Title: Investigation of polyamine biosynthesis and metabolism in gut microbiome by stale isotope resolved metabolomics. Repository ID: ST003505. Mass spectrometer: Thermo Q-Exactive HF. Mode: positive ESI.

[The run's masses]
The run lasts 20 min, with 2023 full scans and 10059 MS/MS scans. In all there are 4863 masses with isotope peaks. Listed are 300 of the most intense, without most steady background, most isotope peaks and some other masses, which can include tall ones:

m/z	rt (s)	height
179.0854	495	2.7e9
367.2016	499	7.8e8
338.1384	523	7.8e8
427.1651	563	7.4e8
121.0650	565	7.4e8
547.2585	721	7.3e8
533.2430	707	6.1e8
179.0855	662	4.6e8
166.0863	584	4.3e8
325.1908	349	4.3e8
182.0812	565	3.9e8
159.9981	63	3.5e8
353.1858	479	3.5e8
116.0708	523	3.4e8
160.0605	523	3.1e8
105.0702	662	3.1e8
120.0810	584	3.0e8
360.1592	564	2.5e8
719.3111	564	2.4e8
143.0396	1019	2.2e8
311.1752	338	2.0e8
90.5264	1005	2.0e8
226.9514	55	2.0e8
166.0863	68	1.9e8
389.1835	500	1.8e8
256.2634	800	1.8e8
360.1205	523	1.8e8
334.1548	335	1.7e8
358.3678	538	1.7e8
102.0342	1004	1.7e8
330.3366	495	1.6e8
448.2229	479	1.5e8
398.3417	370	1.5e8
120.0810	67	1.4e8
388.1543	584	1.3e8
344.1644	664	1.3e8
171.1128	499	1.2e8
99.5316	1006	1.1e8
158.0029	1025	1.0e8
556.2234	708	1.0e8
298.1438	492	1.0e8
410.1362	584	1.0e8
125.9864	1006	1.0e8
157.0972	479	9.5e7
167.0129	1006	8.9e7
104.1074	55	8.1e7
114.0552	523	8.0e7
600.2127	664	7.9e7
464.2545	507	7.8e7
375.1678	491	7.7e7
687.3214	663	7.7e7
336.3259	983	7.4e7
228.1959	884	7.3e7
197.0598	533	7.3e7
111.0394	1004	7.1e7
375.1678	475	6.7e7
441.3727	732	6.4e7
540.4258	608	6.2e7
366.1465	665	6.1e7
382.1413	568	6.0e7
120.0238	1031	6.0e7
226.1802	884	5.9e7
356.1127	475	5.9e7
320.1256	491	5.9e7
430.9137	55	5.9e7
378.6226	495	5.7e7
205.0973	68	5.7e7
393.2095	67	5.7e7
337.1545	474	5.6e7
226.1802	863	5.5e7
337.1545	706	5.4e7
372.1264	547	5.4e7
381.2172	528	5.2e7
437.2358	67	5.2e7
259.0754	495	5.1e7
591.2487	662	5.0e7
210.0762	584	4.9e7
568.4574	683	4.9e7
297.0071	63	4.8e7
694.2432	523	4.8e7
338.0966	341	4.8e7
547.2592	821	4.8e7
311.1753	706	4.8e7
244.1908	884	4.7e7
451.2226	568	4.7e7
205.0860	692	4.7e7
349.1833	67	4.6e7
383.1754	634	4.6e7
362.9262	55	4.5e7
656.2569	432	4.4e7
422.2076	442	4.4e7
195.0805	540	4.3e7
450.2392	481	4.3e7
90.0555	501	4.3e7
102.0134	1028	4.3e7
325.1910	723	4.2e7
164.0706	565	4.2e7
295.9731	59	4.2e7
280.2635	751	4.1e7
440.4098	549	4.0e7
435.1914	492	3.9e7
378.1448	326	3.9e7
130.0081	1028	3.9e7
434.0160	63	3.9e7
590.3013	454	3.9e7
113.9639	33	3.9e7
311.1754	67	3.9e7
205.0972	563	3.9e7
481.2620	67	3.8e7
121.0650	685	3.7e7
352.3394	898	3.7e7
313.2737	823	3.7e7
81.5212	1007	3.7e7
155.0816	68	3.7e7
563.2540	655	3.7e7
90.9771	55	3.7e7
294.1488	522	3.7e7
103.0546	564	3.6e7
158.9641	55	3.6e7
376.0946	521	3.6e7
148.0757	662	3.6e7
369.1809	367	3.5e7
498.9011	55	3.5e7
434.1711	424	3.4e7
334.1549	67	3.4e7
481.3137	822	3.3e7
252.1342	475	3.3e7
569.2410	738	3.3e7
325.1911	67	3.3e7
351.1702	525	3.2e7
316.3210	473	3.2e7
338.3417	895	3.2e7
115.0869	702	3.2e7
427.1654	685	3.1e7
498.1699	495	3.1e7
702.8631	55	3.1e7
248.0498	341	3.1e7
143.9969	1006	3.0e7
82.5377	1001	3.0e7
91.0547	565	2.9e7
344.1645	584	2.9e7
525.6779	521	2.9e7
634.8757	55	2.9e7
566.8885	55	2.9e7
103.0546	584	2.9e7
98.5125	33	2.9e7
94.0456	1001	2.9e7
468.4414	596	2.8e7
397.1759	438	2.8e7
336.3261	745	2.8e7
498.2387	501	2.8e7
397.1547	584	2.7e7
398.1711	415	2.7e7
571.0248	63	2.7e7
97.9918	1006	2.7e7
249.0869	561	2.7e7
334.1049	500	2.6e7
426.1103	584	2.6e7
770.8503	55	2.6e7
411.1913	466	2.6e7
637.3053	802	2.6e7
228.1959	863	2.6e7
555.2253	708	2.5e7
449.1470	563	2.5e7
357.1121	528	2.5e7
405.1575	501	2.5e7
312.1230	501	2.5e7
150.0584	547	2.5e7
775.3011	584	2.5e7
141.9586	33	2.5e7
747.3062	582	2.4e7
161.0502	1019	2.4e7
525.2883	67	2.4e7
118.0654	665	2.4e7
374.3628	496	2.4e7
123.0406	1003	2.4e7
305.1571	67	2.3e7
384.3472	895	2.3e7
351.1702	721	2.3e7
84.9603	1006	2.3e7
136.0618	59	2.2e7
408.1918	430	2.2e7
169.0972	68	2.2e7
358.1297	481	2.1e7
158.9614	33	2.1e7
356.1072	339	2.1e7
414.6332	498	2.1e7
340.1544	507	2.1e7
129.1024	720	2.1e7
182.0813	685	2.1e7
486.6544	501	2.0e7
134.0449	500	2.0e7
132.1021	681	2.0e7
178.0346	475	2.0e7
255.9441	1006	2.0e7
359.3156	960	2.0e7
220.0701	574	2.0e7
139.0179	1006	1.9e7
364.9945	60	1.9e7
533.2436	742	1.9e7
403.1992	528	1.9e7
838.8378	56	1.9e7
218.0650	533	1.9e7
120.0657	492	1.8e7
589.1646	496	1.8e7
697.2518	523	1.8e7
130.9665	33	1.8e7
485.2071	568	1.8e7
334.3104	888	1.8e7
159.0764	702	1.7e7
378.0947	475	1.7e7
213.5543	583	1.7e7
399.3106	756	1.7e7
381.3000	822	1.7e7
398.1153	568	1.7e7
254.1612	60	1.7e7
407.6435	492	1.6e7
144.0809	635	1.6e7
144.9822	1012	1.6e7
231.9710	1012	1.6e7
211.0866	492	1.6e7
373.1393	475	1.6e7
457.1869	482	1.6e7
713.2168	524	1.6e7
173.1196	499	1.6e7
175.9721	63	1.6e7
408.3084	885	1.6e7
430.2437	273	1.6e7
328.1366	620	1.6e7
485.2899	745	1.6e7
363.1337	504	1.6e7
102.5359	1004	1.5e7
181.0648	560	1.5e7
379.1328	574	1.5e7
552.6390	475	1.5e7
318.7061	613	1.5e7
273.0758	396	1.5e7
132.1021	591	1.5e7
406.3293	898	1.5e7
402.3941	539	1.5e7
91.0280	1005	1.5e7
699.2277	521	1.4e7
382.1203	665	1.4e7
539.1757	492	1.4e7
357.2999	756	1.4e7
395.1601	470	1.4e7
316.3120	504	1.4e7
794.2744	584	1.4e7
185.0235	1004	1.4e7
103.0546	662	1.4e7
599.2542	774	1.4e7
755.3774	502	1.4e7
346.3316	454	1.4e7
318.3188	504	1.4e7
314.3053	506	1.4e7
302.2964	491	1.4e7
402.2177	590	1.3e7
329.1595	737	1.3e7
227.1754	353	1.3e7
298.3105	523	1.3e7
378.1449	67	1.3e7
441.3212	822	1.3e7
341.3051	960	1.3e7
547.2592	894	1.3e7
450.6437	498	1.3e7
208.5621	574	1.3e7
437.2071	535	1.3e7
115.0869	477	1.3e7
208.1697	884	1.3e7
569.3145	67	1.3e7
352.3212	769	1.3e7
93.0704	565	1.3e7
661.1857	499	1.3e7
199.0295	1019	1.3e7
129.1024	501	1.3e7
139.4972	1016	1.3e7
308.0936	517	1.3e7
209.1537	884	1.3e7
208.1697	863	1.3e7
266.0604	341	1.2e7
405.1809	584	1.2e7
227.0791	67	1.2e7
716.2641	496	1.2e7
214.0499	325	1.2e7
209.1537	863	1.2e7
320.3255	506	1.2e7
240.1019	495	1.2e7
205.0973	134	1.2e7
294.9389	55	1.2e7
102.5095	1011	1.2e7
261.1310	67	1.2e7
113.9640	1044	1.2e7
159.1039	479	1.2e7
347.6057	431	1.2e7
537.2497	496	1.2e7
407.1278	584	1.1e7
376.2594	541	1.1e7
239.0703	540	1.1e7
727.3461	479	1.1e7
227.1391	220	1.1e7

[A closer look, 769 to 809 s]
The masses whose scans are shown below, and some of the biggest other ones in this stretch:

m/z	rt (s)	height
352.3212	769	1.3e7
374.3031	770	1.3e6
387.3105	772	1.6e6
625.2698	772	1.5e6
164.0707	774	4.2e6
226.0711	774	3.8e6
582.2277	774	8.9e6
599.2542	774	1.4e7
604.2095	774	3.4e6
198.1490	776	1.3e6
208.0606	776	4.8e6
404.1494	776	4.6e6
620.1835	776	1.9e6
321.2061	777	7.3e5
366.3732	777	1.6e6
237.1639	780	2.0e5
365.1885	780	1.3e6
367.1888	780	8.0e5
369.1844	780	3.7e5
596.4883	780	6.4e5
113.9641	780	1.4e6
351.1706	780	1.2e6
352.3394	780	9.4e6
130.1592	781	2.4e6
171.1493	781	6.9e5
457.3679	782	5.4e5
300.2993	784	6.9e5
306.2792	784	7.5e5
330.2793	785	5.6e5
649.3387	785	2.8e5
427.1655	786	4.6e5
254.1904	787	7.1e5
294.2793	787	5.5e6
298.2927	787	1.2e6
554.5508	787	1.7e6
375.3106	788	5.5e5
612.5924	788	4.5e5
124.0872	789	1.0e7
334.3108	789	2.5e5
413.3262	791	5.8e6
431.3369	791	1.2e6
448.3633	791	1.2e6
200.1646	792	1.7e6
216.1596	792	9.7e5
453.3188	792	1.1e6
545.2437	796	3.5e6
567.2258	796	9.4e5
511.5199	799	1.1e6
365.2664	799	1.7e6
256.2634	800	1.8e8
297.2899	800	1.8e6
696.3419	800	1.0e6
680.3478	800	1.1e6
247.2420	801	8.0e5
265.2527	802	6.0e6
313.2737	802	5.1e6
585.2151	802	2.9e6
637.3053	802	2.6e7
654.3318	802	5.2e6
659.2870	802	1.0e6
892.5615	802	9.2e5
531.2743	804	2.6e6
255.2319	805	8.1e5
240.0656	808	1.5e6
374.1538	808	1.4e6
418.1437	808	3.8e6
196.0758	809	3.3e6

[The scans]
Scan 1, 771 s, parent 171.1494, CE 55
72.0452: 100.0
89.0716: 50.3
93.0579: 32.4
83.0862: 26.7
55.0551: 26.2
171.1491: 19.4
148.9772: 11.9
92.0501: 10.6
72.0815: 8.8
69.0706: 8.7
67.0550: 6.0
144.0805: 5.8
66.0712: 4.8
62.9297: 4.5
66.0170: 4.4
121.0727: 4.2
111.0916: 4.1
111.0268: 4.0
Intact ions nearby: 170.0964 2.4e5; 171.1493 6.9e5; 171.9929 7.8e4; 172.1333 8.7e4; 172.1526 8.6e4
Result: Likely formula C9H18N2O ([M+H]+, ion C9H19N2O+). (p = 0.87).
Structure candidates for C9H18N2O [M+H]+, most likely first: 0.17 3-Cyclohexyl-1,1-dimethylurea, CN(C)C(=O)NC1CCCCC1; 0.83 other
Fragment ions: 171.1491 C9H19N2O+ (precursor); 111.0916 C6H11N2+ loss of C3H8O; 93.0579 C6H7N+•; 92.0501 C6H6N+; 89.0716 C3H9N2O+ loss of C6H10; 83.0862 C6H11+ loss of C3H8N2O; 72.0815 C4H10N+ loss of C5H9NO; 72.0452 C3H6NO+ loss of C6H13N; 69.0706 C5H9+; 67.0550 C5H7+; 55.0551 C4H7+

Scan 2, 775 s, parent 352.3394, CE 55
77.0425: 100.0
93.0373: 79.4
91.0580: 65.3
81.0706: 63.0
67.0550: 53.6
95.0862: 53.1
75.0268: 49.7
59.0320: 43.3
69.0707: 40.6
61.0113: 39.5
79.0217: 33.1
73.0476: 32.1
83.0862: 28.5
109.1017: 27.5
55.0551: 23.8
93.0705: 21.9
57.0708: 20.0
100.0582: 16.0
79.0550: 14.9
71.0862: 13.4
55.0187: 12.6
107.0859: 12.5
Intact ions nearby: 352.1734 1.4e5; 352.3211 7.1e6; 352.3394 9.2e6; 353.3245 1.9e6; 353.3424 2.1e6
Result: Fragments with one fitting formula: 109.1017 C8H13+, 107.0859 C8H11+, 95.0862 C7H11+, 93.0705 C7H9+, 83.0862 C6H11+, 81.0706 C6H9+, 79.0550 C6H7+, 71.0862 C5H11+.

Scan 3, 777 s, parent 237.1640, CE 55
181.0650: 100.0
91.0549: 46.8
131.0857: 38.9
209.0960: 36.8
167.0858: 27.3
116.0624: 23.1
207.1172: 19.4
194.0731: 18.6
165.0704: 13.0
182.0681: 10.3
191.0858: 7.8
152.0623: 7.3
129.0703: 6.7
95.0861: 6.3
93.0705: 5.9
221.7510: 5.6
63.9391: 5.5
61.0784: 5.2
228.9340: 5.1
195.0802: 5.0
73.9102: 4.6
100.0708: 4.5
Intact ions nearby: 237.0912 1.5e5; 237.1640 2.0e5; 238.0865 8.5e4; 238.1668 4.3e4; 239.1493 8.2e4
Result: Best ion formula, uncertain: C18H21+. This ion alone may not settle the call. (p = 0.84).
Fragment ions: 207.1172 C16H15+ loss of C2H6; 167.0858 C13H11+ loss of C5H10; 165.0704 C13H9+ loss of C5H12; 131.0857 C10H11+; 129.0703 C10H9+; 116.0624 C9H8+•; 95.0861 C7H11+; 93.0705 C7H9+; 91.0549 C7H7+

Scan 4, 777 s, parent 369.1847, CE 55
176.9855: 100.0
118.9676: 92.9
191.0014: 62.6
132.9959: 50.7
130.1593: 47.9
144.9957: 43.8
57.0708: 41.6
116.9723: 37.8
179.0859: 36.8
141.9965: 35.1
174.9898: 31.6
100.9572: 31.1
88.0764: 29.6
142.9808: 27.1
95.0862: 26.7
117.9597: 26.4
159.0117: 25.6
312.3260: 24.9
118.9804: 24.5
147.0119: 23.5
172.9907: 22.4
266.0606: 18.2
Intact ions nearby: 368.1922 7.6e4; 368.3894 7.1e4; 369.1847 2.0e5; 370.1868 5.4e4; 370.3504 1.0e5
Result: Fragments with one fitting formula: 130.1593 C8H20N+, 95.0862 C7H11+, 88.0764 C4H10NO+.

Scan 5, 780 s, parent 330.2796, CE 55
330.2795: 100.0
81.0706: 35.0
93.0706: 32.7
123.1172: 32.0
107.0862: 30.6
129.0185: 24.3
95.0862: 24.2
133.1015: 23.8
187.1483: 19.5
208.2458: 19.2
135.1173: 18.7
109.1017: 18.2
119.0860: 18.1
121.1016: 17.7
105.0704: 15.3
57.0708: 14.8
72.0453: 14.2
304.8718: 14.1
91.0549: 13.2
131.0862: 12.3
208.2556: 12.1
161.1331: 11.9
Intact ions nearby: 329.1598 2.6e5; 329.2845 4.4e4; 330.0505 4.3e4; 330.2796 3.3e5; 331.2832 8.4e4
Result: The ion is C22H36NO+. (p = 0.99).
Fragment ions: 330.2795 C22H36NO+ (precursor); 187.1483 C14H19+; 161.1331 C12H17+; 135.1173 C10H15+; 133.1015 C10H13+; 131.0862 C10H11+; 123.1172 C9H15+; 121.1016 C9H13+; 119.0860 C9H11+; 109.1017 C8H13+; 107.0862 C8H11+; 105.0704 C8H9+; 95.0862 C7H11+; 93.0706 C7H9+; 91.0549 C7H7+; 81.0706 C6H9+; 72.0453 C3H6NO+; 57.0708 C4H9+

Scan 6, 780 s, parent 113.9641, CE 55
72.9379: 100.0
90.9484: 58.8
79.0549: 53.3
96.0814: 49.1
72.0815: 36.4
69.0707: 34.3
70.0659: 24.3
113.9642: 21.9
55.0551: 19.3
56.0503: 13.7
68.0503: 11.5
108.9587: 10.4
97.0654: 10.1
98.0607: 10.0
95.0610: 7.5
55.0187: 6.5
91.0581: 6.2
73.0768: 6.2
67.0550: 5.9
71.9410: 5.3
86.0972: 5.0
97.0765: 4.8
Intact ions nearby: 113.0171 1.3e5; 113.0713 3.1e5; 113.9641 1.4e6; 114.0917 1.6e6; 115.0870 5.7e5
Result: Unknown. The spectrum may be mixed.

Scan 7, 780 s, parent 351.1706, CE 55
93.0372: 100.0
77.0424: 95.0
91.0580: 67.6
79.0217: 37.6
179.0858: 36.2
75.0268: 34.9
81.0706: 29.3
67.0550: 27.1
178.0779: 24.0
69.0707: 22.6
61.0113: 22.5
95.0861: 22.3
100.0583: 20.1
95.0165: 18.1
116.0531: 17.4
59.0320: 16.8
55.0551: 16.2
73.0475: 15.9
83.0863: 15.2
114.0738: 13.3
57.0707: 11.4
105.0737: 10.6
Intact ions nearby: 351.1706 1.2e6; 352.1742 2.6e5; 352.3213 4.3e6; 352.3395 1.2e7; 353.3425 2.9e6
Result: Fragments with one fitting formula: 95.0861 C7H11+, 83.0863 C6H11+, 81.0706 C6H9+.

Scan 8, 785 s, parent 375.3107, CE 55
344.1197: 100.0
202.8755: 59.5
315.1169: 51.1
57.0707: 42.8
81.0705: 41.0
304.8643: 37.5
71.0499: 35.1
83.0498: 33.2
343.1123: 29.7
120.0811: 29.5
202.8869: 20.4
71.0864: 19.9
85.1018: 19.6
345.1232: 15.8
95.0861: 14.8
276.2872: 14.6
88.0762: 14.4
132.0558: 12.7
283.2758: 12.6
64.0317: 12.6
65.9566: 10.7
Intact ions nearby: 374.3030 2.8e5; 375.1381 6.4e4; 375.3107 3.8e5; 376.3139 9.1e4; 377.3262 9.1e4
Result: Fragments with one fitting formula: 132.0558 C7H6N3+, 120.0811 C8H10N+, 95.0861 C7H11+, 88.0762 C4H10NO+, 85.1018 C6H13+, 83.0498 C5H7O+, 81.0705 C6H9+. Often a marker: 120.0811 (phenylalanine immonium); isomers are possible.

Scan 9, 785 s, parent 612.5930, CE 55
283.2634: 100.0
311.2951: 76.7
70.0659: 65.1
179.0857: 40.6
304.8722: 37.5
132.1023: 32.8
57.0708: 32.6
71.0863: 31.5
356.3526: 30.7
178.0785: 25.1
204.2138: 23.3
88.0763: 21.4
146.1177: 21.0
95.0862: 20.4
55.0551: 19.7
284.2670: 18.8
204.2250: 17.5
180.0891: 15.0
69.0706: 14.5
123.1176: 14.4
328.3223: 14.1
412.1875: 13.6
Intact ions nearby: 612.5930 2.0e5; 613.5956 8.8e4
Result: The ion is C38H78NO4+. (p = 0.91).
Fragment ions: 356.3526 C22H46NO2+; 328.3223 C20H42NO2+; 311.2951 C20H39O2+; 283.2634 C18H35O2+; 123.1176 C9H15+; 95.0862 C7H11+; 71.0863 C5H11+; 69.0706 C5H9+; 57.0708 C4H9+; 55.0551 C4H7+

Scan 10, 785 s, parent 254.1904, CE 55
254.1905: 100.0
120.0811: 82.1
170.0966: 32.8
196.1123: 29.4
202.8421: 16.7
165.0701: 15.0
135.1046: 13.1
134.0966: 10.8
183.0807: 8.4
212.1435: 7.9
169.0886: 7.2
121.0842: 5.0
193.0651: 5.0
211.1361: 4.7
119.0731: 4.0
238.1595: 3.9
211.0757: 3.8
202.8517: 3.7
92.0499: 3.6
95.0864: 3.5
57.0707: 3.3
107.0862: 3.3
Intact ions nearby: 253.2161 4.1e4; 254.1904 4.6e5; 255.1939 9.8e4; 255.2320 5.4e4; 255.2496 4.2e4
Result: The ion is C18H24N+. (p = 1.00).
Fragment ions: 254.1905 C18H24N+ (precursor); 238.1595 C17H20N+ loss of CH4; 212.1435 C15H18N+ loss of C3H6; 196.1123 C14H14N+ loss of C4H10; 170.0966 C12H12N+ loss of C6H12; 135.1046 C9H13N+•; 134.0966 C9H12N+; 120.0811 C8H10N+; 95.0864 C7H11+; 92.0499 C6H6N+

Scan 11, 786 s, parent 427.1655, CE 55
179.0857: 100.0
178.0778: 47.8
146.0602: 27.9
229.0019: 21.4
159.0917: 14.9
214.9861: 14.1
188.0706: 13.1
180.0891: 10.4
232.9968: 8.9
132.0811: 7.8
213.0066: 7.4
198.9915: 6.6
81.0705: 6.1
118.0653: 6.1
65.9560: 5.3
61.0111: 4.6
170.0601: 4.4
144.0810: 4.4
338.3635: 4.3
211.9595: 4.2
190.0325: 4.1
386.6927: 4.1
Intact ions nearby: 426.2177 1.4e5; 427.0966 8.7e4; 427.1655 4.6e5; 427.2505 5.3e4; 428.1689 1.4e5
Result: [M+H]+ of C26H22N2O4, probably O=C(NC(Cc1c[nH]c2ccccc12)C(=O)O)OCC1c2ccccc2-c2ccccc21. (p = 0.86). Likely class: Fluorenes.
Structure candidates for C26H22N2O4 [M+H]+, most likely first: 0.86 O=C(NC(Cc1c[nH]c2ccccc12)C(=O)O)OCC1c2ccccc2-c2ccccc21; 0.14 other
Fragment ions: 188.0706 C11H10NO2+ (piece *C(Cc1c[nH]c2ccccc12)C(=O)O); 179.0857 C14H11+ (piece *CC1c2ccccc2-c2ccccc21); 178.0778 C14H10+•; 170.0601 C11H8NO+; 159.0917 C10H11N2+ tryptophan immonium; 146.0602 C9H8NO+; 144.0810 C10H10N+; 132.0811 C9H10N+ (piece *Cc1c[nH]c2ccccc12); 118.0653 C8H8N+ (piece *c1c[nH]c2ccccc12); 81.0705 C6H9+

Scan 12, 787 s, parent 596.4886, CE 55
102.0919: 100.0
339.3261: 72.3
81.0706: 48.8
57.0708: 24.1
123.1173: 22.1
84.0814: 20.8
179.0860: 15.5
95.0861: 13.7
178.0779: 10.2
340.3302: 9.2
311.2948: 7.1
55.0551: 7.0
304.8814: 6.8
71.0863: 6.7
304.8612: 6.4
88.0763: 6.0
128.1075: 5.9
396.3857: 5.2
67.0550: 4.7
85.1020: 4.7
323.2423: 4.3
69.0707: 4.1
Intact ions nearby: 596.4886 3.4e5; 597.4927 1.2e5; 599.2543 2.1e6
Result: Best ion formula, uncertain: C35H66NO6+. (p = 0.63).
Fragment ions: 396.3857 C25H50NO2+; 339.3261 C22H43O2+; 311.2948 C20H39O2+; 179.0860 C14H11+; 178.0779 C14H10+•; 128.1075 C7H14NO+; 123.1173 C9H15+; 102.0919 C5H12NO+; 95.0861 C7H11+; 88.0763 C4H10NO+; 85.1020 C6H13+; 84.0814 C5H10N+; 81.0706 C6H9+; 71.0863 C5H11+; 69.0707 C5H9+; 67.0550 C5H7+; 57.0708 C4H9+; 55.0551 C4H7+

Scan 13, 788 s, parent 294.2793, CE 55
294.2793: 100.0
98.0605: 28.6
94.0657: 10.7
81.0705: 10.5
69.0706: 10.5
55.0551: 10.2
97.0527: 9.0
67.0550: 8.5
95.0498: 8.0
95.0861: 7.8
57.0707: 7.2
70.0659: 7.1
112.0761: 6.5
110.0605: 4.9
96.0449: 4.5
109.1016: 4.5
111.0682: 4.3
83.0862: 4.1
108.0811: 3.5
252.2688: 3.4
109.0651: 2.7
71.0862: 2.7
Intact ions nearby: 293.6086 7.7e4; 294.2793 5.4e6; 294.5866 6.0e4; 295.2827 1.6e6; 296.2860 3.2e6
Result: Likely formula C19H35NO ([M+H]+, ion C19H36NO+). (p = 0.85).
Fragment ions: 294.2793 C19H36NO+ (precursor); 252.2688 C17H34N+ loss of C2H2O; 112.0761 C6H10NO+; 110.0605 C6H8NO+; 109.1016 C8H13+; 109.0651 C7H9O+; 108.0811 C7H10N+; 98.0605 C5H8NO+; 96.0449 C5H6NO+; 95.0861 C7H11+; 95.0498 C6H7O+; 94.0657 C6H8N+; 83.0862 C6H11+; 81.0705 C6H9+; 71.0862 C5H11+; 70.0659 C4H8N+; 69.0706 C5H9+; 67.0550 C5H7+; 57.0707 C4H9+; 55.0551 C4H7+

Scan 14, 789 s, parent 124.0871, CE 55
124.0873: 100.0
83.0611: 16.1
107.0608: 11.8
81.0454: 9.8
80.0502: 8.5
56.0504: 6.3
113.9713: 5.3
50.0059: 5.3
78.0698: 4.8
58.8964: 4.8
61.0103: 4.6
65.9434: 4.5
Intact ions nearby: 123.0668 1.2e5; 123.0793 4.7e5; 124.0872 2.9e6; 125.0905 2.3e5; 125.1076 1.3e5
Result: The ion is C6H10N3+. (p = 0.99).
Fragment ions: 124.0873 C6H10N3+ (precursor); 107.0608 C6H7N2+ loss of NH3; 83.0611 C4H7N2+ loss of C2H3N; 81.0454 C4H5N2+ loss of C2H5N; 80.0502 C5H6N+ loss of CH4N2; 56.0504 C3H6N+ loss of C3H4N2

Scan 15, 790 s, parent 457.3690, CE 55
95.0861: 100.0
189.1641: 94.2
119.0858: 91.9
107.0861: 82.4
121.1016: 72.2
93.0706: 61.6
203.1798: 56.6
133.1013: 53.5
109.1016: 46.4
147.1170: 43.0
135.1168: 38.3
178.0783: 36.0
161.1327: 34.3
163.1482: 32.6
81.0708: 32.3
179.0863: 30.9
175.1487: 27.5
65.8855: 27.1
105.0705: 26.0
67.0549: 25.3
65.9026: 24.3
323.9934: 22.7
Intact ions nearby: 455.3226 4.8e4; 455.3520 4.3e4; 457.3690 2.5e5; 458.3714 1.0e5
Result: Likely formula C30H48O3 ([M+H]+, ion C30H49O3+). (p = 0.86).
Structure candidates for C30H48O3 [M+H]+, most likely first: 0.40 Oleanolic acid, CC1(C)CCC2(C(=O)O)CCC3(C)C(=CCC4C5(C)CCC(O)C(C)(C)C5CCC43C)C2C1; 0.13 Katonic acid, CC1(C(=O)O)CCC2(C)CCC3(C)C(=CCC4C5(C)CCC(O)C(C)(C)C5CCC43C)C2C1; 0.07 Betulinic Acid, C=C(C)C1CCC2(C(=O)O)CCC3(C)C(CCC4C5(C)CCC(O)C(C)(C)C5CCC43C)C12; 0.06 28-oxoallobetulin, CC1(C)CCC23CCC4(C)C(CCC5C6(C)CCC(O)C(C)(C)C6CCC54C)C2C1OC3=O; 0.05 Ursolic acid, CC1CCC2(C(=O)O)CCC3(C)C(=CCC4C5(C)CCC(O)C(C)(C)C5CCC43C)C2C1C; 0.29 other
Fragment ions: 203.1798 C15H23+; 189.1641 C14H21+; 179.0863 C14H11+; 178.0783 C14H10+•; 175.1487 C13H19+; 163.1482 C12H19+; 161.1327 C12H17+; 147.1170 C11H15+; 135.1168 C10H15+; 133.1013 C10H13+; 121.1016 C9H13+; 119.0858 C9H11+; 109.1016 C8H13+; 107.0861 C8H11+; 105.0705 C8H9+; 95.0861 C7H11+; 93.0706 C7H9+; 81.0708 C6H9+; 67.0549 C5H7+

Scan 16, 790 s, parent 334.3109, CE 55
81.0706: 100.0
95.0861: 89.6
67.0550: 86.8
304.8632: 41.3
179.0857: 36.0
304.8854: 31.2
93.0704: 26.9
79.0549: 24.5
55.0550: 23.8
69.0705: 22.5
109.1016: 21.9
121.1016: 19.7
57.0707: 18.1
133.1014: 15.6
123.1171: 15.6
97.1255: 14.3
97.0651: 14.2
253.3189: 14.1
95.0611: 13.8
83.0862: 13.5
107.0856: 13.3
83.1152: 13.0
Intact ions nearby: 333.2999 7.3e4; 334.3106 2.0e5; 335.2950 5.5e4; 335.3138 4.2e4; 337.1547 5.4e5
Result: The ion is C22H40NO+. (p = 0.97).
Fragment ions: 133.1014 C10H13+; 123.1171 C9H15+; 121.1016 C9H13+; 109.1016 C8H13+; 107.0856 C8H11+; 97.0651 C6H9O+; 95.0861 C7H11+; 93.0704 C7H9+; 83.0862 C6H11+; 81.0706 C6H9+; 79.0549 C6H7+; 69.0705 C5H9+; 67.0550 C5H7+; 57.0707 C4H9+; 55.0550 C4H7+

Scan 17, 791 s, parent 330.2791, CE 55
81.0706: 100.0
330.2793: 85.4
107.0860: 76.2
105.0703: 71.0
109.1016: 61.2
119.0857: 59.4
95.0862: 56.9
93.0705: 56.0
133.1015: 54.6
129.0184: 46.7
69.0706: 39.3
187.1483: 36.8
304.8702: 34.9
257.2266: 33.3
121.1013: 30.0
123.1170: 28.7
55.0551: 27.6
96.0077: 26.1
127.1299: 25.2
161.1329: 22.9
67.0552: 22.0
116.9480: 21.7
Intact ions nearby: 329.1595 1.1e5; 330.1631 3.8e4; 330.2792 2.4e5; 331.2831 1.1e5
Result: Best ion formula, uncertain: C22H36NO+. (p = 0.86).
Fragment ions: 330.2793 C22H36NO+ (precursor); 257.2266 C19H29+ loss of C3H7NO; 187.1483 C14H19+; 161.1329 C12H17+; 133.1015 C10H13+; 123.1170 C9H15+; 121.1013 C9H13+; 119.0857 C9H11+; 109.1016 C8H13+; 107.0860 C8H11+; 105.0703 C8H9+; 95.0862 C7H11+; 93.0705 C7H9+; 81.0706 C6H9+; 69.0706 C5H9+; 67.0552 C5H7+; 55.0551 C4H7+

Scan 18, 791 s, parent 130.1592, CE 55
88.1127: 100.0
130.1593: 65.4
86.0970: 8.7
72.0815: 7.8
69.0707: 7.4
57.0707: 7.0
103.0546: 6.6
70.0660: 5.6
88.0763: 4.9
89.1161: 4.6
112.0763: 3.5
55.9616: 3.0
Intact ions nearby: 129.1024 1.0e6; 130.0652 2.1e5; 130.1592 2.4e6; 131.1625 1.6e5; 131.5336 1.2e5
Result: The ion is C8H20N+. (p = 1.00). Likely class: Organonitrogen compounds.
Fragment ions: 130.1593 C8H20N+ (precursor); 88.1127 C5H14N+ loss of C3H6; 86.0970 C5H12N+ loss of C3H8; 72.0815 C4H10N+ loss of C4H10; 69.0707 C5H9+; 57.0707 C4H9+ loss of C4H11N

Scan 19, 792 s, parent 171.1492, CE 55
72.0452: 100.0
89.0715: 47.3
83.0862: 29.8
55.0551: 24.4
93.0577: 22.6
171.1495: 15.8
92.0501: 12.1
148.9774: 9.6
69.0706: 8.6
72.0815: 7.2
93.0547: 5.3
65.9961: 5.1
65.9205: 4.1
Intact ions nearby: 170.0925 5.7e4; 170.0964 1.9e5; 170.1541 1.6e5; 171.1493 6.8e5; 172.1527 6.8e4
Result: Likely formula C9H18N2O ([M+H]+, ion C9H19N2O+). (p = 0.87).
Structure candidates for C9H18N2O [M+H]+, most likely first: 0.13 3-Cyclohexyl-1,1-dimethylurea, CN(C)C(=O)NC1CCCCC1; 0.87 other
Fragment ions: 171.1495 C9H19N2O+ (precursor); 93.0577 C6H7N+•; 92.0501 C6H6N+; 89.0715 C3H9N2O+ loss of C6H10; 83.0862 C6H11+ loss of C3H8N2O; 72.0815 C4H10N+ loss of C5H9NO; 72.0452 C3H6NO+ loss of C6H13N; 69.0706 C5H9+; 55.0551 C4H7+

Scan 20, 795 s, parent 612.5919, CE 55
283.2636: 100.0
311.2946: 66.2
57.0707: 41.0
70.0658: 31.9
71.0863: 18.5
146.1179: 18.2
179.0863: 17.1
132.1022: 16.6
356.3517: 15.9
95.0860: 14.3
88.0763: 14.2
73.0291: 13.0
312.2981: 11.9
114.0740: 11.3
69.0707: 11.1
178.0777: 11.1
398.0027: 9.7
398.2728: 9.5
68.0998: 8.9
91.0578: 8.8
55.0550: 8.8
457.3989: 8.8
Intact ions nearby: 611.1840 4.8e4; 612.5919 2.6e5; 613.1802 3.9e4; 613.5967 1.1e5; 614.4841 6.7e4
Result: The ion is C38H78NO4+. (p = 0.91).
Fragment ions: 283.2636 C18H35O2+; 95.0860 C7H11+; 73.0291 C3H5O2+; 71.0863 C5H11+; 69.0707 C5H9+; 57.0707 C4H9+; 55.0550 C4H7+

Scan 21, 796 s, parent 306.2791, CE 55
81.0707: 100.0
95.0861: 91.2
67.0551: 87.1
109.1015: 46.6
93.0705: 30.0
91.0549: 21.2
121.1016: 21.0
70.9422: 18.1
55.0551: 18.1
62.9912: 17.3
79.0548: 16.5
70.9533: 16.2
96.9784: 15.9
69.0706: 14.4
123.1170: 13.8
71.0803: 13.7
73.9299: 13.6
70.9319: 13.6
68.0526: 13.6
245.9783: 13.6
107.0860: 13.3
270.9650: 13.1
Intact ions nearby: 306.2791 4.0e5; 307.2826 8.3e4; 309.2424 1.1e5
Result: The ion is C20H36NO+. (p = 1.00).
Fragment ions: 123.1170 C9H15+; 121.1016 C9H13+; 109.1015 C8H13+; 107.0860 C8H11+; 95.0861 C7H11+; 93.0705 C7H9+; 91.0549 C7H7+; 81.0707 C6H9+; 79.0548 C6H7+; 69.0706 C5H9+; 67.0551 C5H7+; 55.0551 C4H7+

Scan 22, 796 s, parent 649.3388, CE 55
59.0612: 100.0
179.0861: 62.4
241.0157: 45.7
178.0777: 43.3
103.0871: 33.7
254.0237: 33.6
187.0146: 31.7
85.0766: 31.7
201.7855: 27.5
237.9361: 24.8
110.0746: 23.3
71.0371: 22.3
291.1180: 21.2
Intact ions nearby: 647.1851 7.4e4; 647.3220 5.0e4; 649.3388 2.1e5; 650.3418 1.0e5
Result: Fragments with one fitting formula: 103.0871 C4H11N2O+, 85.0766 C4H9N2+.

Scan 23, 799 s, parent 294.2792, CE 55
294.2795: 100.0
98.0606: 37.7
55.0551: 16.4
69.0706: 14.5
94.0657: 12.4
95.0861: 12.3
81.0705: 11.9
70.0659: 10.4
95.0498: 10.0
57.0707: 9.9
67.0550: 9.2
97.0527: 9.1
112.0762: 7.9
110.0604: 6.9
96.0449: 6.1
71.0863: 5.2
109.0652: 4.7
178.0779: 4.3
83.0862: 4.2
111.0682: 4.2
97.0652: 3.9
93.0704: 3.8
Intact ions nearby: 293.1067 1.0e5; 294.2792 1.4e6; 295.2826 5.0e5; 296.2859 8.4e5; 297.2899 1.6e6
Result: Likely formula C19H35NO ([M+H]+, ion C19H36NO+). (p = 0.85).
Fragment ions: 294.2795 C19H36NO+ (precursor); 112.0762 C6H10NO+; 110.0604 C6H8NO+; 109.0652 C7H9O+; 98.0606 C5H8NO+; 97.0652 C6H9O+; 96.0449 C5H6NO+; 95.0861 C7H11+; 95.0498 C6H7O+; 94.0657 C6H8N+; 93.0704 C7H9+; 83.0862 C6H11+; 81.0705 C6H9+; 71.0863 C5H11+; 70.0659 C4H8N+; 69.0706 C5H9+; 67.0550 C5H7+; 57.0707 C4H9+; 55.0551 C4H7+

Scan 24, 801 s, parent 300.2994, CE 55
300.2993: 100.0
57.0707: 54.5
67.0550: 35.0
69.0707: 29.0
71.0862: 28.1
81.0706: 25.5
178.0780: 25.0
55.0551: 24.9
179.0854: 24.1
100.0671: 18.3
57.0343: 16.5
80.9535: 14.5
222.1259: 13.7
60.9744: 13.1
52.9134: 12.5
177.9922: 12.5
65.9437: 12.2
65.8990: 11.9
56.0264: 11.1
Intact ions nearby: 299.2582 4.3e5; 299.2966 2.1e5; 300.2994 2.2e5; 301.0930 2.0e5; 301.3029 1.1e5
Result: Fragments with one fitting formula: 81.0706 C6H9+, 71.0862 C5H11+. The spectrum may be mixed.

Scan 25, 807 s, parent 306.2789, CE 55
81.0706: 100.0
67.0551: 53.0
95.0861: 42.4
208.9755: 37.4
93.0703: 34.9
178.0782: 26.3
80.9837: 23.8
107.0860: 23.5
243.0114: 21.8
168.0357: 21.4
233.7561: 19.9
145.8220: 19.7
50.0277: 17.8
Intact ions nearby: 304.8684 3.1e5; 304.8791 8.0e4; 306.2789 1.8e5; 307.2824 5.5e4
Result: Best ion formula, uncertain: C20H36NO+. (p = 0.88).
Fragment ions: 107.0860 C8H11+; 95.0861 C7H11+; 93.0703 C7H9+; 81.0706 C6H9+; 67.0551 C5H7+

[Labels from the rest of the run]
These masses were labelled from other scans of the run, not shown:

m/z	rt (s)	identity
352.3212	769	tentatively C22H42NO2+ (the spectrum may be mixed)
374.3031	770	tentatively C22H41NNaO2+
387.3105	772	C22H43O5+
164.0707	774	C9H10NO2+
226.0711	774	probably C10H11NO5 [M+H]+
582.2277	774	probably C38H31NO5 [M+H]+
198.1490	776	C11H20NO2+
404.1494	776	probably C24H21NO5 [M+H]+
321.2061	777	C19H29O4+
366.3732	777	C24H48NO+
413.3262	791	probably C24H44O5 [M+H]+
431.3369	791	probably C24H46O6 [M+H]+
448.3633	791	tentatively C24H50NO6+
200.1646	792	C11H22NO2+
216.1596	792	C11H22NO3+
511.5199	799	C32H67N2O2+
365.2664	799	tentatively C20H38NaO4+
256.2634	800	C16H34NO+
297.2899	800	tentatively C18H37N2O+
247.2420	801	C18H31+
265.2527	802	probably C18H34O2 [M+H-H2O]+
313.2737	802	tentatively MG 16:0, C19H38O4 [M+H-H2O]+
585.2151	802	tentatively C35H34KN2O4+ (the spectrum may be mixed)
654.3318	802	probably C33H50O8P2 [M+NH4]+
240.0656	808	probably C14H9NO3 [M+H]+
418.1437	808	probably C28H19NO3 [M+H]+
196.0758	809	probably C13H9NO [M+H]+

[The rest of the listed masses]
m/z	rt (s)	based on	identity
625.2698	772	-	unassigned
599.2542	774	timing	probably [M+NH4]+ of the molecule that gives 582.2277 (C38H31NO5)
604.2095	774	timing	probably [M+Na]+ of the molecule that gives 582.2277 (C38H31NO5)
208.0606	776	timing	probably [M+H-H2O]+ of the molecule that gives 226.0711 (C10H11NO5)
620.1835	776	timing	probably [M+K]+ of the molecule that gives 582.2277 (C38H31NO5)
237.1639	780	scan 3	tentatively C18H21+
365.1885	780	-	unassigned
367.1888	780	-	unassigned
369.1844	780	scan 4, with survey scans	probably an isotope peak of 367.1888
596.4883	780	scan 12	tentatively C35H66NO6+
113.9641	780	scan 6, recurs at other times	unassigned (perhaps background, or a peak's tail)
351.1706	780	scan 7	unassigned
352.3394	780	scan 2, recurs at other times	unassigned (perhaps background, or a peak's tail)
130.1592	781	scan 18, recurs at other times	C8H20N+ (perhaps background, or a peak's tail)
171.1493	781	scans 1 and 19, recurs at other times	probably C9H18N2O [M+H]+ (perhaps background, or a peak's tail)
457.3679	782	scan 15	probably C30H48O3 [M+H]+
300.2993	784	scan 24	unassigned
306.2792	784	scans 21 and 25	C20H36NO+
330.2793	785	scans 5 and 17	C22H36NO+
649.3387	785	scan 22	unassigned
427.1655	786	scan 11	likely O=C(NC(Cc1c[nH]c2ccccc12)C(=O)O)OCC1c2ccccc2-c2ccccc21, C26H22N2O4 [M+H]+
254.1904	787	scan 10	C18H24N+
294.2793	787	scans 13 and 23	probably C19H35NO [M+H]+
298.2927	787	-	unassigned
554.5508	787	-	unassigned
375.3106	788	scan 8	unassigned
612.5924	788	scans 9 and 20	C38H78NO4+
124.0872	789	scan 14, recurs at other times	C6H10N3+ (perhaps background, or a peak's tail)
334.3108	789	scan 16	C22H40NO+
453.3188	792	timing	probably [M+Na]+ of the molecule that gives 431.3369 (C24H46O6)
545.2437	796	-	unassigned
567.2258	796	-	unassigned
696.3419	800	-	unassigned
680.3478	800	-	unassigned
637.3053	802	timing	probably [M+H]+ of the molecule that gives 654.3318 (C33H50O8P2)
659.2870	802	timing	probably [M+Na]+ of the molecule that gives 654.3318 (C33H50O8P2)
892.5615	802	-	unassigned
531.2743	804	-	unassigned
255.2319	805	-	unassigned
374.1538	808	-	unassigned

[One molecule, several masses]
- At 774 s, 4 masses probably come from one molecule, C38H31NO5: 582.2277 [M+H]+, 604.2095 [M+Na]+, 599.2542 [M+NH4]+ and 620.1835 [M+K]+.
- At 774 s, 2 masses probably come from one molecule, C10H11NO5: 226.0711 [M+H]+ and 208.0606 [M+H-H2O]+.
- At 791 s, 2 masses probably come from one molecule, C24H46O6: 431.3369 [M+H]+ and 453.3188 [M+Na]+.
- At 802 s, 3 masses probably come from one molecule, C33H50O8P2: 654.3318 [M+NH4]+, 637.3053 [M+H]+ and 659.2870 [M+Na]+.